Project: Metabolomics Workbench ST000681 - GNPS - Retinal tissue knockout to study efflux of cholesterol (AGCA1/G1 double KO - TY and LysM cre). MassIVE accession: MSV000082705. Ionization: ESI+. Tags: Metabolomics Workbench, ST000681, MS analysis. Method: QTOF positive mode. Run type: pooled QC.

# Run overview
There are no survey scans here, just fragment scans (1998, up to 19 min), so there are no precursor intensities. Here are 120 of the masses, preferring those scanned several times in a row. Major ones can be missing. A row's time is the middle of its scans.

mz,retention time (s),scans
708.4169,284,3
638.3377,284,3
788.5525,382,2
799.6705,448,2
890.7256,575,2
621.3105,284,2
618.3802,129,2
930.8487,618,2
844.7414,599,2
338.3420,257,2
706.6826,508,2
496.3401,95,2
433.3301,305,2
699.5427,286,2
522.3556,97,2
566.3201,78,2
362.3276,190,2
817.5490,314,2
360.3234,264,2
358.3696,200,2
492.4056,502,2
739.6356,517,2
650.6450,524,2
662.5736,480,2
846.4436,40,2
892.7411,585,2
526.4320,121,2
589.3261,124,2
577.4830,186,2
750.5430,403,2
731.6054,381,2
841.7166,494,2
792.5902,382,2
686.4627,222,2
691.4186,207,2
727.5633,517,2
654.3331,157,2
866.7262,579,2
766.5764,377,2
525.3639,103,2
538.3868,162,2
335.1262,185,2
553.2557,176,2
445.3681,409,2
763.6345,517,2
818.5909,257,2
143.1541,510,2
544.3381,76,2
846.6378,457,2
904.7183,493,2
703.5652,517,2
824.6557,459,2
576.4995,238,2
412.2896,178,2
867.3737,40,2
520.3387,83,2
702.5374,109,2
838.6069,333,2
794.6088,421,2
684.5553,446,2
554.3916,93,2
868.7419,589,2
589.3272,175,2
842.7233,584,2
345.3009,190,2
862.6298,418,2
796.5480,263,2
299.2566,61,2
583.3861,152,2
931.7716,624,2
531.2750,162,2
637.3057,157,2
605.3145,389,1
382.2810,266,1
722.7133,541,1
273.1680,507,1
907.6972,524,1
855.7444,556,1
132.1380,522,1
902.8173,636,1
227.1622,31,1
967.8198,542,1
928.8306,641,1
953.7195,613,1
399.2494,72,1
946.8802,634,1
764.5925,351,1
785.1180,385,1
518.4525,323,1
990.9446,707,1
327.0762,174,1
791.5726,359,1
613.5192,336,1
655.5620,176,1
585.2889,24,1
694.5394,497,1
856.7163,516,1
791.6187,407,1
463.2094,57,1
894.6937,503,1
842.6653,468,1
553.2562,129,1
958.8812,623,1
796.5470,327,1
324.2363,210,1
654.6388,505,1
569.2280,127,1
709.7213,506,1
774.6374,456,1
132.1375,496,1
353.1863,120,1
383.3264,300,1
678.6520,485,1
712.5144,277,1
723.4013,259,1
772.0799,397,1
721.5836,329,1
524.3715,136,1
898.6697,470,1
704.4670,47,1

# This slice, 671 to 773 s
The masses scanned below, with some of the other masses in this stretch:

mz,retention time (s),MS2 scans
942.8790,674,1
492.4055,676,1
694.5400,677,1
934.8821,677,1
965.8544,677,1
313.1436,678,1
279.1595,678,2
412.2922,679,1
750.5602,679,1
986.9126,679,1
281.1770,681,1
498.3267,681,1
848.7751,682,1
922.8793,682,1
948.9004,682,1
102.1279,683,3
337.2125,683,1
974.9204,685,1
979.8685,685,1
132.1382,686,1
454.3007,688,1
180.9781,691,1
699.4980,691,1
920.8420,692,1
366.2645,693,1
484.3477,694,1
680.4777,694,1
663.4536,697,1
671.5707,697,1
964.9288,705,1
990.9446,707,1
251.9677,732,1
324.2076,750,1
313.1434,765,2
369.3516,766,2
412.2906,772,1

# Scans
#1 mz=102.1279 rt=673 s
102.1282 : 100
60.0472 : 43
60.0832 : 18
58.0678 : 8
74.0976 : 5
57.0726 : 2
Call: Tentative composition C6H16N+.

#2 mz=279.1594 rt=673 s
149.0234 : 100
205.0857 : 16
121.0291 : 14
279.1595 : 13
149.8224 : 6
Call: [M+H]+ of C16H22O4; probably Dibutyl phthalate, CCCCOC(=O)c1ccccc1C(=O)OCCCC or a near isomer. (p = 0.75).
Peak assignments:
121.0291 = C7H5O2+
149.0234 = C8H5O3+
205.0857 = C12H13O3+ (loss of C4H10O)
279.1595 = precursor

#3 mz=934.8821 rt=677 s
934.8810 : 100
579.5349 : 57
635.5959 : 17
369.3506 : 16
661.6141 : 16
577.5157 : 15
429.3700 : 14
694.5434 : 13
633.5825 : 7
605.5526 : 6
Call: [M+NH4]+ of TG 56:1, C59H112O6 (rule-based lipid annotation). Only the total of carbons and double bonds is known.
Peak assignments:
369.3506 = C27H45+
429.3700 = C29H49O2+
577.5157 = C37H69O4+
579.5349 = C37H71O4+
605.5526 = C39H73O4+
633.5825 = C41H77O4+
635.5959 = C41H79O4+
661.6141 = C43H81O4+
934.8810 = precursor

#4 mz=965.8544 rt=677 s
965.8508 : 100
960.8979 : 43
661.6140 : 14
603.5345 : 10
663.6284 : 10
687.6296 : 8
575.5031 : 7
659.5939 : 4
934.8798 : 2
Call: Ion formula C61H114NaO6+; adduct and structure open. Another ion of the same compound would help confirm this. (p = 0.98)

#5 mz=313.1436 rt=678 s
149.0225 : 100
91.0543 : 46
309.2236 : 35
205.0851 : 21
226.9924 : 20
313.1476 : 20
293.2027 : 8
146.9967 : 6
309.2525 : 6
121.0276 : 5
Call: Tentatively Benzyl butyl phthalate, CCCCOC(=O)c1ccccc1C(=O)OCc1ccccc1 or a related isomer (C19H20O4, [M+H]+). A better scan would help confirm this. (p = 0.52).
Peak assignments:
91.0543 = C7H7+
121.0276 = C7H5O2+
149.0225 = C8H5O3+
205.0851 = C12H13O3+

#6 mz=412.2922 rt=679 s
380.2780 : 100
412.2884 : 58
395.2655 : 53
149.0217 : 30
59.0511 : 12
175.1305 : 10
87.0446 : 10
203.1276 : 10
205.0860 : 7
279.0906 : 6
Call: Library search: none. Formula candidates: C23H39N3NaO2+ 0.08. Losses from the precursor: NH3 to 395.2655. Fragments with one fitting formula: 87.0446 C4H7O2+.

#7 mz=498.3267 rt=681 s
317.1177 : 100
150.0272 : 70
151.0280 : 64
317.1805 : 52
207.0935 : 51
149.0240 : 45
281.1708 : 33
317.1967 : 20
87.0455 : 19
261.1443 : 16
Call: Tentative composition C27H48NO5S+. This spectrum alone may not be enough to confirm it.

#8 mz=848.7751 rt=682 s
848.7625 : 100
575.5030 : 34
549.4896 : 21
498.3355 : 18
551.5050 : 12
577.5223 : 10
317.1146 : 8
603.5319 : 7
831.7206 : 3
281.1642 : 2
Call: Lipid: TG 50:2 (C53H98O6, [M+NH4]+).
Peak assignments:
549.4896 = C35H65O4+
551.5050 = C35H67O4+
575.5030 = C37H67O4+
577.5223 = C37H69O4+
603.5319 = C39H71O4+
848.7625 = precursor

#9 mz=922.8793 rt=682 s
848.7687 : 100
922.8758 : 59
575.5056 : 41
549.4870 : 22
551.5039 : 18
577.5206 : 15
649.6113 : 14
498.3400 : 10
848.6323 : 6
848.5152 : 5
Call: Ion formula C58H116NO6+; adduct and structure open. Some main peaks are unassigned, so the spectrum may be mixed.

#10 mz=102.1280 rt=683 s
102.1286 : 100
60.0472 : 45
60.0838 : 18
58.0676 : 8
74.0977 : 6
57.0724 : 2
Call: Tentative composition C6H16N+. Possibly formed in the source.

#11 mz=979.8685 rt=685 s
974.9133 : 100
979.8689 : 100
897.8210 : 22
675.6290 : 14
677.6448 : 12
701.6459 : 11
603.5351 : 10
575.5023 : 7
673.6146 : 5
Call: Ion formula C62H116NaO6+; adduct and structure open. Another ion of the same compound would help confirm this.

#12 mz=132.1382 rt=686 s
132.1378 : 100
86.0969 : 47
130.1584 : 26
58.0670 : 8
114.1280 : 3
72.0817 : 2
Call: C7H18NO+; most likely C7H17NO as [M+H]+. No structure assigned. A better scan would help confirm this. (p = 0.82).
Peak assignments:
72.0817 = C4H10N+ (loss of C3H8O)
86.0969 = C5H12N+ (loss of C2H6O)
114.1280 = C7H16N+ (loss of H2O)
132.1378 = precursor

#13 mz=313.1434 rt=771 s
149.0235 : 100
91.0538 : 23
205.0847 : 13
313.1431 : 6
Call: [M+H]+ of C19H20O4; probably Benzyl butyl phthalate, CCCCOC(=O)c1ccccc1C(=O)OCc1ccccc1 or a near isomer. (p = 0.81). Class: Benzene and substituted derivatives.
Ranked candidates for C19H20O4 [M+H]+:
0.45 Benzyl butyl phthalate, CCCCOC(=O)c1ccccc1C(=O)OCc1ccccc1
0.55 not listed
Peak assignments:
91.0538 = C7H7+
149.0235 = C8H5O3+
205.0847 = C12H13O3+
313.1431 = precursor

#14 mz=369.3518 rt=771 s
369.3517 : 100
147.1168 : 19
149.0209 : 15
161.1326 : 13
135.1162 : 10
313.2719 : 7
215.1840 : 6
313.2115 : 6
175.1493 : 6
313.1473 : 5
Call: Ion formula C27H45+; adduct and structure open.

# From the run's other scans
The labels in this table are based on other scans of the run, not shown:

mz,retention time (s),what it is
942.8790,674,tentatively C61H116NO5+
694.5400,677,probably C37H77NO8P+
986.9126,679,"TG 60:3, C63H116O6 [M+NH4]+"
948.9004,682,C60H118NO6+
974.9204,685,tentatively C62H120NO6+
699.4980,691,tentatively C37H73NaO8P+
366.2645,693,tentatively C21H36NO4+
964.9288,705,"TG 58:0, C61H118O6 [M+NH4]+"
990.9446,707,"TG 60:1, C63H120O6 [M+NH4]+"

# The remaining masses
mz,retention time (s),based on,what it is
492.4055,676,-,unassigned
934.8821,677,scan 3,"TG 56:1, C59H112O6 [M+NH4]+"
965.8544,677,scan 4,probably C61H114NaO6+
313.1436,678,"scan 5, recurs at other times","tentatively Benzyl butyl phthalate or an isomer, C19H20O4 [M+H]+, usually a lab contaminant (perhaps background, or a peak's tail)"
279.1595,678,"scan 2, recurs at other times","likely Dibutyl phthalate or an isomer, C16H22O4 [M+H]+, usually a lab contaminant (perhaps background, or a peak's tail)"
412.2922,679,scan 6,unassigned
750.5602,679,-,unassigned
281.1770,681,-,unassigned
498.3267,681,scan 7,tentatively C27H48NO5S+
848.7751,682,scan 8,"TG 50:2, C53H98O6 [M+NH4]+"
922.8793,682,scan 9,probably C58H116NO6+ (the spectrum may be mixed)
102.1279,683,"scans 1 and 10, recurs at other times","tentatively C6H16N+ (perhaps background, or a peak's tail)"
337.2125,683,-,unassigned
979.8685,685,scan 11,probably C62H116NaO6+
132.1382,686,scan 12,probably C7H17NO [M+H]+
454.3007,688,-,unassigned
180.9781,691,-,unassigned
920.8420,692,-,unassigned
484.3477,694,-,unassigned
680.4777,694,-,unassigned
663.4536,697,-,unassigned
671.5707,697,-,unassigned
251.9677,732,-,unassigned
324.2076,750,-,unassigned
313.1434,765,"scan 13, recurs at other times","likely Benzyl butyl phthalate or an isomer, C19H20O4 [M+H]+, usually a lab contaminant (perhaps background, or a peak's tail)"
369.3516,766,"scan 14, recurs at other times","probably C27H45+ (perhaps background, or a peak's tail)"
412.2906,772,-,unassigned